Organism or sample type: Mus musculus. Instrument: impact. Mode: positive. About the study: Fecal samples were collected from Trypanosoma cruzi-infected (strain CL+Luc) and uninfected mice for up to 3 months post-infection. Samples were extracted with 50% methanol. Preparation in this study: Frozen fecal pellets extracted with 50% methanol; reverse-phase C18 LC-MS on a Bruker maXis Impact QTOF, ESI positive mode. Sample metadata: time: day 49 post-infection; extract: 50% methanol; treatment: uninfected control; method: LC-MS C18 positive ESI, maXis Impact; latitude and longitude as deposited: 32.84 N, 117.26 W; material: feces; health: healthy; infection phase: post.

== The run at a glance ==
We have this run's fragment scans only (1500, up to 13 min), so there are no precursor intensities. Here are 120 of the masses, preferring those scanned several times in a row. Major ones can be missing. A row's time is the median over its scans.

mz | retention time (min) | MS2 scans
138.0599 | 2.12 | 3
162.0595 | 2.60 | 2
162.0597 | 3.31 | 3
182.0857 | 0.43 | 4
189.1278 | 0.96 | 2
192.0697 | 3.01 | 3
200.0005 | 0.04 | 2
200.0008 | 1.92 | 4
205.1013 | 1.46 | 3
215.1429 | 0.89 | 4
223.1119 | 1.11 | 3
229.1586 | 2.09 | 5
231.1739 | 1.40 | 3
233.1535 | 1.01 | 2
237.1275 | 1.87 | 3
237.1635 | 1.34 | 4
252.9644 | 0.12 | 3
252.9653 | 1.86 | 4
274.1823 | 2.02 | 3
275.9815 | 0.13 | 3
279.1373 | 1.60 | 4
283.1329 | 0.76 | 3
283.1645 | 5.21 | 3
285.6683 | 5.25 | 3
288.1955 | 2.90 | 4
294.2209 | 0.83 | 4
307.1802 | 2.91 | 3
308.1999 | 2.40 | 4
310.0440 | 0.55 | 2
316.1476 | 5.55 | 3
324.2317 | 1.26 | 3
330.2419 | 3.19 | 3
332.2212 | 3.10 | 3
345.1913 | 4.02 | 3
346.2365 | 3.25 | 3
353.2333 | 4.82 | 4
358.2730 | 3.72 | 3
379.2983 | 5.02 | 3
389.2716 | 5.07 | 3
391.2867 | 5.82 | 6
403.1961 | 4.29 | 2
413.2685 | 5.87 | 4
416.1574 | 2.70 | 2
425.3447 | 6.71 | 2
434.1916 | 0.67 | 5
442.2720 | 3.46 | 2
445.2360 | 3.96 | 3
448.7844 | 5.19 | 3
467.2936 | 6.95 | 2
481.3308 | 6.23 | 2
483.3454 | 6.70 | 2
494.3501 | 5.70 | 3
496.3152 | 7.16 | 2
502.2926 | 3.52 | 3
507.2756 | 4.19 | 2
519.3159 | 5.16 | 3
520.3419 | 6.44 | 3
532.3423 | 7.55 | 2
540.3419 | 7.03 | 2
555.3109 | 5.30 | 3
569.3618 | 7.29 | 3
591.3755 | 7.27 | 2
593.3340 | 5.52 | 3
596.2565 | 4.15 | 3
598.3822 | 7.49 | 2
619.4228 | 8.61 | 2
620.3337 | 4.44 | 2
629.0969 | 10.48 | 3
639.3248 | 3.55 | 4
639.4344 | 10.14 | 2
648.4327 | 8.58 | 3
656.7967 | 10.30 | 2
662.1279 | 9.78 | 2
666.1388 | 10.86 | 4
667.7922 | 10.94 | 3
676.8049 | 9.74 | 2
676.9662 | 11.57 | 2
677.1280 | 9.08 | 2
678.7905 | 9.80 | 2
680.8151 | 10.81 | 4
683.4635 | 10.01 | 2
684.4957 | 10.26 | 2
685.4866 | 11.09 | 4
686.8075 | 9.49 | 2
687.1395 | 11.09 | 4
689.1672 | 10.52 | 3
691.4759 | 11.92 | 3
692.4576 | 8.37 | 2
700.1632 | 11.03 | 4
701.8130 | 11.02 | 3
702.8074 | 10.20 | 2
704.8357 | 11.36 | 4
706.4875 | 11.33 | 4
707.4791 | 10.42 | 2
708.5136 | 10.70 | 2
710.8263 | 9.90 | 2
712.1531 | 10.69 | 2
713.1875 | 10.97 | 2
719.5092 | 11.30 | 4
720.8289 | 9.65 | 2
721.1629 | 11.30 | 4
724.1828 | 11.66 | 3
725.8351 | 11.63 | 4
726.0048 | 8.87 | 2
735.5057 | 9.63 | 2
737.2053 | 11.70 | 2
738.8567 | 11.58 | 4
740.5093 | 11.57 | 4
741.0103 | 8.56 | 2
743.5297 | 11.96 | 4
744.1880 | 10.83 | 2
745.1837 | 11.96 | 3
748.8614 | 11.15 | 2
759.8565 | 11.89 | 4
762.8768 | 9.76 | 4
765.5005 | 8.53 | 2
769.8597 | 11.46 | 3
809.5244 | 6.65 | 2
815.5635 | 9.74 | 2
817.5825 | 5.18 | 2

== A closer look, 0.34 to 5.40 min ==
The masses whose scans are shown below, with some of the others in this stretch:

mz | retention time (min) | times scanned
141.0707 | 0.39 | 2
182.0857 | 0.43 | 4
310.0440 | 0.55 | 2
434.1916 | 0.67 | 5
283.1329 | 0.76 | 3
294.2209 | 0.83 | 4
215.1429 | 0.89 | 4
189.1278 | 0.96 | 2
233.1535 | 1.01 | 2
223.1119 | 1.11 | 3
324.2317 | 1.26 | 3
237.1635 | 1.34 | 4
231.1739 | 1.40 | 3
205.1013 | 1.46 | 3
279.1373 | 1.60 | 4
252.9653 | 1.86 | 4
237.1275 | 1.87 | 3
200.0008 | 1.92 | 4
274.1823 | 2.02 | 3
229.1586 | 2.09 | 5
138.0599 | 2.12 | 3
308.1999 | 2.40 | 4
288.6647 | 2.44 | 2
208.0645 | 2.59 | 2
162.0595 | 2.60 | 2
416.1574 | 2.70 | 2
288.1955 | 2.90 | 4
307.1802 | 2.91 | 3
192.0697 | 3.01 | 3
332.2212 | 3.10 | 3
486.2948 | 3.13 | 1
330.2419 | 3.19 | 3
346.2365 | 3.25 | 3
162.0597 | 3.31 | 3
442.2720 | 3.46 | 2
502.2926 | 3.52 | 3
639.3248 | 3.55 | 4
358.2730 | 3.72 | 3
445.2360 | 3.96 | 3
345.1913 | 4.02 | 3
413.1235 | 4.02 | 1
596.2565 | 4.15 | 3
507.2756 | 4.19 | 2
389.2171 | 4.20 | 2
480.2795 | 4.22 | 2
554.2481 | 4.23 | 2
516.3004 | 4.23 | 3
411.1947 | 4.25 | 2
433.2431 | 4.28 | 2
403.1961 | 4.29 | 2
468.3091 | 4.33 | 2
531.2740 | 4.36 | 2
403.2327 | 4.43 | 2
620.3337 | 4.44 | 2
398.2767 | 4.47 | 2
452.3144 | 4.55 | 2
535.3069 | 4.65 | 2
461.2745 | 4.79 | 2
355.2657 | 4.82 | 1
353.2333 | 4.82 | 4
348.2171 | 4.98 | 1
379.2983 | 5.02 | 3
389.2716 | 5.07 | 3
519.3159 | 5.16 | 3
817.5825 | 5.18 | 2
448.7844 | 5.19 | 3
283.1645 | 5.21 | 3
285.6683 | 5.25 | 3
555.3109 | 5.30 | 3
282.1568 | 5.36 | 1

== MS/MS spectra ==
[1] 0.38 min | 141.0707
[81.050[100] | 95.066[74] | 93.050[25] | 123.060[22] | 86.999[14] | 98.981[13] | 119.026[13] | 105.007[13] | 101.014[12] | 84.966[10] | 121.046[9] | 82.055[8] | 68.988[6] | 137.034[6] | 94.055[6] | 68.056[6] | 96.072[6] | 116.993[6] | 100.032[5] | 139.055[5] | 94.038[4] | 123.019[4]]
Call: Neutral losses: H2O to 123.060, CH2O2 to 95.066, C2H4O2 to 81.050.

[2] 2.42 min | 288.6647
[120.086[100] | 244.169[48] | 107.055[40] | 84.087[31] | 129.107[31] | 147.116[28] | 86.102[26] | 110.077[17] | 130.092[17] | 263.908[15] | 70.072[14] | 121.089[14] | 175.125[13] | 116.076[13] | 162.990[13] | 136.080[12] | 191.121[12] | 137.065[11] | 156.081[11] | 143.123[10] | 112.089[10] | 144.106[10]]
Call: Not annotated.

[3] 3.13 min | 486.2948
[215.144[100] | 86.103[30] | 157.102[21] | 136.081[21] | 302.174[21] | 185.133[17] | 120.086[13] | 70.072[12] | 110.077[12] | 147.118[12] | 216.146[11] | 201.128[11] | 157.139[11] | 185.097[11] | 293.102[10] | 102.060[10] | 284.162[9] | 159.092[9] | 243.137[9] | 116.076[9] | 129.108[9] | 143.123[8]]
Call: C22H40N5O7+; most likely C22H39N5O7 as [M+H]+. No structure assigned. Likely class: Polypeptides. This scan alone may not settle the call.
Peak formulas, by exact mass: 147.118 C11H15+ | 157.102 C12H13+ | 159.092 C10H11N2+ | 185.097 C13H13O+ | 185.133 C14H17+ | 201.128 C14H17O+ | 215.144 C15H19O+ | 284.162 C13H22N3O4+ | 302.174 C13H24N3O5+

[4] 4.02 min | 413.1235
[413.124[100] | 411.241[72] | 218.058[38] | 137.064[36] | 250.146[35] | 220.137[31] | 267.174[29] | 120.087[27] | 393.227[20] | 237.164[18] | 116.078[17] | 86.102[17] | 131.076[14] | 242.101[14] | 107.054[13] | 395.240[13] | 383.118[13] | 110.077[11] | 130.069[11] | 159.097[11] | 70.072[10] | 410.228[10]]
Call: No annotation.

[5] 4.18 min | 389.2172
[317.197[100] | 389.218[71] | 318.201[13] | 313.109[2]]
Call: Tentative composition C17H34NaO8+.
Chance of each structure for C17H34O8 [M+Na]+: CCCCOCCOCCOCCOCCOCCOCCC(=O)O (37%) | other (63%)

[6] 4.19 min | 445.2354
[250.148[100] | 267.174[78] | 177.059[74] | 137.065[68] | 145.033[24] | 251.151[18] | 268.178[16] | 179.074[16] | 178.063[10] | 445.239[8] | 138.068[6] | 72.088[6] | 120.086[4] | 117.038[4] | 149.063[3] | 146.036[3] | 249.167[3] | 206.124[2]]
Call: Likely JBIR-94, COc1cc(CCC(=O)NCCCCNC(=O)CCc2ccc(O)c(OC)c2)ccc1O (C24H32N2O6, [M+H]+).
Chance of each structure for C24H32N2O6 [M+H]+: JBIR-94, COc1cc(CCC(=O)NCCCCNC(=O)CCc2ccc(O)c(OC)c2)ccc1O (74%) | other (26%)

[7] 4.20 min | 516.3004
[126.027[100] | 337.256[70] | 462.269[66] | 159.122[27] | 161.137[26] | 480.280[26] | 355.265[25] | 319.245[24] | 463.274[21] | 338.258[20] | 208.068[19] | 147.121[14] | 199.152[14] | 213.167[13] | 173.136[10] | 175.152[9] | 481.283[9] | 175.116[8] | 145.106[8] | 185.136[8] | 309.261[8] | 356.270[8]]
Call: The ion is C26H46NO7S+. Likely class: Steroids and steroid derivatives.
Peak formulas, by exact mass: 145.106 C8H17S+ | 147.121 C8H19S+ | 159.122 C9H19S+ | 161.137 C9H21S+ | 173.136 C10H21S+ | 175.116 C9H19OS+ | 185.136 C11H21S+ | 199.152 C12H23S+ | 213.167 C13H25S+ | 355.265 C24H35O2+ | 462.269 C26H40NO4S+ loss of 3 H2O | 480.280 C26H42NO5S+ loss of 2 H2O

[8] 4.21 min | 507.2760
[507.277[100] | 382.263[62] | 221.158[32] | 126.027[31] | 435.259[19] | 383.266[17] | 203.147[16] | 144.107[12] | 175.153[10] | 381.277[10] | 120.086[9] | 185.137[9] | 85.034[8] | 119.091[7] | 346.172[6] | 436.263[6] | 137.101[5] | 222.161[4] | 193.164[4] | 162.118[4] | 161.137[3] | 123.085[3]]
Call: Tentative composition C23H43N2O8S+.
Peak formulas, by exact mass: 119.091 C6H15S+ | 120.086 C5H14NS+ | 161.137 C9H21S+ | 185.137 C11H21S+ | 203.147 C11H23OS+ | 221.158 C11H25O2S+ | 346.172 C16H28NO5S+ | 381.277 C21H37N2O4+ | 507.277 C23H43N2O8S+ (precursor)

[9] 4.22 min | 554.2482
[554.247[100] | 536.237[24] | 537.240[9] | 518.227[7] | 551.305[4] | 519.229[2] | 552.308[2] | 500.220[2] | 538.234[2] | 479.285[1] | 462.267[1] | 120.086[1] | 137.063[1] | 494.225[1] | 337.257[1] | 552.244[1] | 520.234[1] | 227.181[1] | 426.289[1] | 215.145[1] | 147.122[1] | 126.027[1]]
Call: Neutral losses: H2O to 536.237, 2 H2O to 518.227.

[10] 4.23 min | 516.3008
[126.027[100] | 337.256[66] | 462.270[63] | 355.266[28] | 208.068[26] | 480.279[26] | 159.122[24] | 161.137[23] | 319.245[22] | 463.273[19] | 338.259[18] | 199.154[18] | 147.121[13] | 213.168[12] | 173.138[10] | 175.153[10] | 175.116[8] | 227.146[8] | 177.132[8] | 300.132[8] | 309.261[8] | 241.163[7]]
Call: The ion is C26H46NO7S+. Likely class: Steroids and steroid derivatives.
Peak formulas, by exact mass: 147.121 C8H19S+ | 159.122 C9H19S+ | 161.137 C9H21S+ | 173.138 C10H21S+ | 175.116 C9H19OS+ | 177.132 C9H21OS+ | 199.154 C12H23S+ | 213.168 C13H25S+ | 241.163 C14H25OS+ | 462.270 C26H40NO4S+ loss of 3 H2O | 480.279 C26H42NO5S+ loss of 2 H2O

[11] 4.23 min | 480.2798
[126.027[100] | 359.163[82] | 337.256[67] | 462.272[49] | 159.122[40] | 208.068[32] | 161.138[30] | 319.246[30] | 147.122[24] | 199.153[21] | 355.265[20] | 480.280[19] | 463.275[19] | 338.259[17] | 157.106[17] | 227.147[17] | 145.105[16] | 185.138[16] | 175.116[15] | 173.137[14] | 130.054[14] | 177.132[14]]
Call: Tentative composition C26H42NO5S+.
Peak formulas, by exact mass: 145.105 C8H17S+ | 147.122 C8H19S+ | 157.106 C9H17S+ | 159.122 C9H19S+ | 161.138 C9H21S+ | 173.137 C10H21S+ | 175.116 C9H19OS+ | 177.132 C9H21OS+ | 185.138 C11H21S+ | 199.153 C12H23S+ | 227.147 C13H23OS+ | 462.272 C26H40NO4S+ loss of H2O | 480.280 C26H42NO5S+ (precursor)
Chance of each structure for C26H45NO7S [M+H-2H2O]+: taurohyocholic acid, CC(CCC(=O)NCCS(=O)(=O)O)C1CCC2C3C(O)C(O)C4CC(O)CCC4(C)C3CCC12C (7%) | Taurocholic acid, CC(CCC(=O)NCCS(=O)(=O)O)C1CCC2C3C(O)CC4CC(O)CCC4(C)C3CC(O)C12C (4%) | other (89%)

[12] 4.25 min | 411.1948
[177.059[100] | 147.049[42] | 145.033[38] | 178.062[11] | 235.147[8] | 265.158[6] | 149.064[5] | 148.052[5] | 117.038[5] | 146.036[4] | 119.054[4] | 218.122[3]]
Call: Likely COc1cc(C=CC(=O)NCCCCNC(=O)C=Cc2ccc(O)cc2)ccc1O (C23H26N2O5, [M+H]+). Likely class: Cinnamic acids and derivatives.
Chance of each structure for C23H26N2O5 [M+H]+: COc1cc(C=CC(=O)NCCCCNC(=O)C=Cc2ccc(O)cc2)ccc1O (72%) | Coumaroyl feruloylputrescine, COc1cc(C=CC(=O)N(CCCCN)C(=O)C=Cc2ccc(O)cc2)ccc1O (4%) | other (24%)

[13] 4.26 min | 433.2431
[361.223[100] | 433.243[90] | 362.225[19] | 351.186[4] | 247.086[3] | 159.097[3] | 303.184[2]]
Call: C19H38NaO9+; most likely C19H38O9 as [M+Na]+. No structure assigned. Likely class: Carboxylic acids and derivatives.
Chance of each structure for C19H38O9 [M+Na]+: CCCCOCCOCCOCCOCCOCCOCCOCCC(=O)O (23%) | other (77%)

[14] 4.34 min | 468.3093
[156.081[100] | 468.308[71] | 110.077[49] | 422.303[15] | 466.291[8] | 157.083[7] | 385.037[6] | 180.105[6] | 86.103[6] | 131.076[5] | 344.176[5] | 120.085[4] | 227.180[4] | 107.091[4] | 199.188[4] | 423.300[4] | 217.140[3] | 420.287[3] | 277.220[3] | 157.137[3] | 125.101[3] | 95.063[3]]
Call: C24H42N3O6+; most likely C24H41N3O6 as [M+H]+. No structure assigned. Likely class: Carboxylic acids and derivatives.
Peak formulas, by exact mass: 156.081 C11H10N+ | 227.180 C17H23+ | 422.303 C23H40N3O4+ loss of CH2O2 | 468.308 C24H42N3O6+ (precursor)
Chance of each structure for C24H41N3O6 [M+H]+: CCCCCCCCC1OOC(CCCCCCCC(=O)NC(Cc2cnc[nH]2)C(=O)O)O1 (in silico) (11%) | other (89%)

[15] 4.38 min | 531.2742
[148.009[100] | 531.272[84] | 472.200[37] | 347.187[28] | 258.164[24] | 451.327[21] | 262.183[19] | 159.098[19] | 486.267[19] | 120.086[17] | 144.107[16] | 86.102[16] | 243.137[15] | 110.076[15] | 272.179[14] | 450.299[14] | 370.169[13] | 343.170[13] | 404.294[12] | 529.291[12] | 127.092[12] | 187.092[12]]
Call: C23H44N2NaO8S+; most likely C23H44N2O8S as [M+Na]+. No structure assigned. This scan alone may not settle the call.
Peak formulas, by exact mass: 120.086 C5H14NS+ | 187.092 C8H15N2OS+ | 370.169 C16H29NNaO5S+ | 472.200 C20H35NNaO8S+ loss of C3H9N | 531.272 C23H44N2NaO8S+ (precursor)
Chance of each structure for C23H44N2O8S [M+Na]+: C[N+](C)(C)CC(CC(=O)[O-])OC(=O)CCCCCCCCCCCCC(=O)NCCS(=O)(=O)O (in silico) (16%) | other (84%)

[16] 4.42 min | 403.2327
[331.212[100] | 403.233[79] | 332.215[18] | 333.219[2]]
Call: C18H36NaO8+; most likely C18H36O8 as [M+Na]+. No structure assigned.

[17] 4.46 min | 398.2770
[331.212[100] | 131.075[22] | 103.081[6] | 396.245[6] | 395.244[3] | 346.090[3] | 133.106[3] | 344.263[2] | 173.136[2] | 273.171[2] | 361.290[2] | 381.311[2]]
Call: Elutes with scan 16, and together they fit one molecule, C18H36O8, as [M+Na]+ there and [M+NH4]+ here. So this ion is probably C18H40NO8+.
Peak formulas, by exact mass: 331.212 C17H31O6+

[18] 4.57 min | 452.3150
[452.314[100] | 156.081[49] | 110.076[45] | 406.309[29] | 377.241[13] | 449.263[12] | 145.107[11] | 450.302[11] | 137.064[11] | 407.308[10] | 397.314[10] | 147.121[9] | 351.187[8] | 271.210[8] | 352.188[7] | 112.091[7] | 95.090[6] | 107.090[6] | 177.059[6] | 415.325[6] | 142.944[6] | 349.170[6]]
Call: Tentative composition C24H42N3O5+.

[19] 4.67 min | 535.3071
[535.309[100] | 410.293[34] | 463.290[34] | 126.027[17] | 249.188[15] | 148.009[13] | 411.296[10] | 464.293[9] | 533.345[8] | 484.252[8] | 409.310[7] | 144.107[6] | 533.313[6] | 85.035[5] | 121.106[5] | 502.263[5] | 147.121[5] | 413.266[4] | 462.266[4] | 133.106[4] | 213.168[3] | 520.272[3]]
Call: Tentative composition C25H47N2O8S+.
Peak formulas, by exact mass: 133.106 C7H17S+ | 147.121 C8H19S+ | 213.168 C13H25S+ | 413.266 C21H37N2O6+ | 463.290 C22H43N2O6S+ loss of C3H4O2 | 535.309 C25H47N2O8S+ (precursor)
Chance of each structure for C25H46N2O8S [M+H]+: C[N+](C)(C)CC(CC(=O)[O-])OC(=O)CCCCCCCC=CCCCCCC(=O)NCCS(=O)(=O)O (in silico) (22%) | other (78%)

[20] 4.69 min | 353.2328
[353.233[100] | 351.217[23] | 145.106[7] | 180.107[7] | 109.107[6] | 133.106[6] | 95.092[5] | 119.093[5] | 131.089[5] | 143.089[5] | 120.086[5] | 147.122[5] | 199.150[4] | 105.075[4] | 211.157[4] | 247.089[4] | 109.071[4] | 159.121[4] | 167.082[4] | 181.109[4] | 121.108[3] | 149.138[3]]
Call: The ion is C20H33O5+. This scan alone may not settle the call.

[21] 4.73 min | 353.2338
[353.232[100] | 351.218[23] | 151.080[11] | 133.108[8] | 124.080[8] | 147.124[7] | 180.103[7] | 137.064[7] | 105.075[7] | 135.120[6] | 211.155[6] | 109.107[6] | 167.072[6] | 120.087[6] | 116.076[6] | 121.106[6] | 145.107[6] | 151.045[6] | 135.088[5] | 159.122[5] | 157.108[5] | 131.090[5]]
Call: Tentative composition C20H33O5+.

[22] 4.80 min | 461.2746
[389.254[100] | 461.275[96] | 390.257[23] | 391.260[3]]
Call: C21H42NaO9+; most likely C21H42O9 as [M+Na]+. No structure assigned.
Chance of each structure for C21H42O9 [M+Na]+: CC(O)COC(C)COC(C)COC(C)COC(C)COC(C)COCCC(=O)O (24%) | CC(O)COC(C)COC(C)COC(C)COC(C)COC(C)COC(C)C(=O)O (in silico) (11%) | other (65%)

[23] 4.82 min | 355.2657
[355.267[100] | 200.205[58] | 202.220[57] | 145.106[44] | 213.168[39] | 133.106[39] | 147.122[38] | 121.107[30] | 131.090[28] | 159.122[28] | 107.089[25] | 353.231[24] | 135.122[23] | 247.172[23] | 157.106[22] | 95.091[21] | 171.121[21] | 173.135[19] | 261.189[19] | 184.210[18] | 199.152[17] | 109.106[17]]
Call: The ion is C24H35O2+. This scan alone may not settle the call. Some main peaks are unassigned, so the spectrum may be mixed.

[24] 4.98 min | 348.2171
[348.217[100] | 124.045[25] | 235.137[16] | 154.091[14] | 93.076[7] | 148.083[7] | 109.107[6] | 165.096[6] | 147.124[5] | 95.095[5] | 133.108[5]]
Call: Tentative composition C20H30NO4+. This scan alone may not settle the call.

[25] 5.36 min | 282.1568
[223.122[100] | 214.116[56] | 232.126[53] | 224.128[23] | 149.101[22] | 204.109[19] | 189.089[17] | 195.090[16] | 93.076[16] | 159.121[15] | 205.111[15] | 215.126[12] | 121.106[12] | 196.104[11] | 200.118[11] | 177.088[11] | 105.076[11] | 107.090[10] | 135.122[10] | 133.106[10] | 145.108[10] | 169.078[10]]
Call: Neutral losses: C6H6 to 204.109. Fragments with one fitting formula: 145.108 C5H13N4O+.

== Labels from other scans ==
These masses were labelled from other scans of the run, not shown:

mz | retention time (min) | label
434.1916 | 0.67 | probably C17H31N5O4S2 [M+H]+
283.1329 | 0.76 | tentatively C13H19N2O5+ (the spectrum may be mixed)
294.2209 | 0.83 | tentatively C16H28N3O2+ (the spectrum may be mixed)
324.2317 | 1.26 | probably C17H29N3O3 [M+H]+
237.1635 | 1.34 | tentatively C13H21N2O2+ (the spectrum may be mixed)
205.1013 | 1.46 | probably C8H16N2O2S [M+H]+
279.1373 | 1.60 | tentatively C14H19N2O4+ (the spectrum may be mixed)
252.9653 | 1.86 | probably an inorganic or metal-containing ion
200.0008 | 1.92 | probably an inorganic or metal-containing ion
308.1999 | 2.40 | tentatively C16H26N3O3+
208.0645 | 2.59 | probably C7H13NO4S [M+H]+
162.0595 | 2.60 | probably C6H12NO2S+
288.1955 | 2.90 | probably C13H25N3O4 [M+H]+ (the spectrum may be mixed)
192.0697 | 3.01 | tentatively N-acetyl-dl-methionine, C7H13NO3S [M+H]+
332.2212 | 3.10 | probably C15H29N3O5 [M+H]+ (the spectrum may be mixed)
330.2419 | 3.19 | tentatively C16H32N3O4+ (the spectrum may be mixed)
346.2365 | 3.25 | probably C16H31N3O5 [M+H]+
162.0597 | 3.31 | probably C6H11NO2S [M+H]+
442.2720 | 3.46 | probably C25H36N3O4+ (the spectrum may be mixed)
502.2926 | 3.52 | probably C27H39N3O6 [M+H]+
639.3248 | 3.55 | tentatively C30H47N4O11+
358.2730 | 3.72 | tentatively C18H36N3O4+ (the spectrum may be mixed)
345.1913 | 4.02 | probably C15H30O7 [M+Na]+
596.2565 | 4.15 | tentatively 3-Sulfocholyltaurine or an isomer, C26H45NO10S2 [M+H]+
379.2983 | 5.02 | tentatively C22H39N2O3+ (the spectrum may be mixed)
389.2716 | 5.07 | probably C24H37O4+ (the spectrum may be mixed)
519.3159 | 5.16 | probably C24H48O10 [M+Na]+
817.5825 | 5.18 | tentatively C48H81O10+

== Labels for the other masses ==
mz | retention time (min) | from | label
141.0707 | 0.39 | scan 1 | unknown
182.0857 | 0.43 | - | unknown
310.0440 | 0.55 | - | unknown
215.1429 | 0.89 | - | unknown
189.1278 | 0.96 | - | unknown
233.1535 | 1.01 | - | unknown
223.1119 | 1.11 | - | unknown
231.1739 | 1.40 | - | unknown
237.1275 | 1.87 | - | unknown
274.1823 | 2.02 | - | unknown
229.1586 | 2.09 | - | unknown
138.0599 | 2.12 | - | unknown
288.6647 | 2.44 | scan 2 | unknown
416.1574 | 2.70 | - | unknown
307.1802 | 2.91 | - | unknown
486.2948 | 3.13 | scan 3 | probably C22H39N5O7 [M+H]+
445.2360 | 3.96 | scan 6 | likely JBIR-94, C24H32N2O6 [M+H]+
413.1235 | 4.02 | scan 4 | unknown
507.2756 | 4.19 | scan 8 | tentatively C23H43N2O8S+
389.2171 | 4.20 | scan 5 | tentatively C17H34NaO8+
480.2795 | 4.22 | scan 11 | tentatively C26H42NO5S+
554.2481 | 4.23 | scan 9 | unknown
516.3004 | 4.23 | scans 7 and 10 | C26H46NO7S+
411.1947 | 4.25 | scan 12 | likely COc1cc(C=CC(=O)NCCCCNC(=O)C=Cc2ccc(O)cc2)ccc1O, C23H26N2O5 [M+H]+
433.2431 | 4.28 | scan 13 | probably C19H38O9 [M+Na]+
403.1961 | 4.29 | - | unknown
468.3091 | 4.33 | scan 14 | probably C24H41N3O6 [M+H]+
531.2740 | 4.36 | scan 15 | probably C23H44N2O8S [M+Na]+
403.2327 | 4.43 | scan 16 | probably C18H36O8 [M+Na]+
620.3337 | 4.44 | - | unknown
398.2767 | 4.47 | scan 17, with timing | probably [M+NH4]+ of the molecule that gives 403.2327 (C18H36O8)
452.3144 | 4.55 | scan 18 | tentatively C24H42N3O5+
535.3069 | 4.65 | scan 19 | tentatively C25H47N2O8S+
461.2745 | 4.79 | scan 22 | probably C21H42O9 [M+Na]+
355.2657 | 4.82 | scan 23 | probably C24H35O2+ (the spectrum may be mixed)
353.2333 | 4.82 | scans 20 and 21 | probably C20H33O5+
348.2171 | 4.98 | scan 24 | tentatively C20H30NO4+
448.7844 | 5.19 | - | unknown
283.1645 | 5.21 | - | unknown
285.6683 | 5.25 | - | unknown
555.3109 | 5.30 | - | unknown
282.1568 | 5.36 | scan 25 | unknown

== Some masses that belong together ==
- At 4.43 min, 2 masses probably come from one molecule, C18H36O8: 403.2327 [M+Na]+ and 398.2767 [M+NH4]+.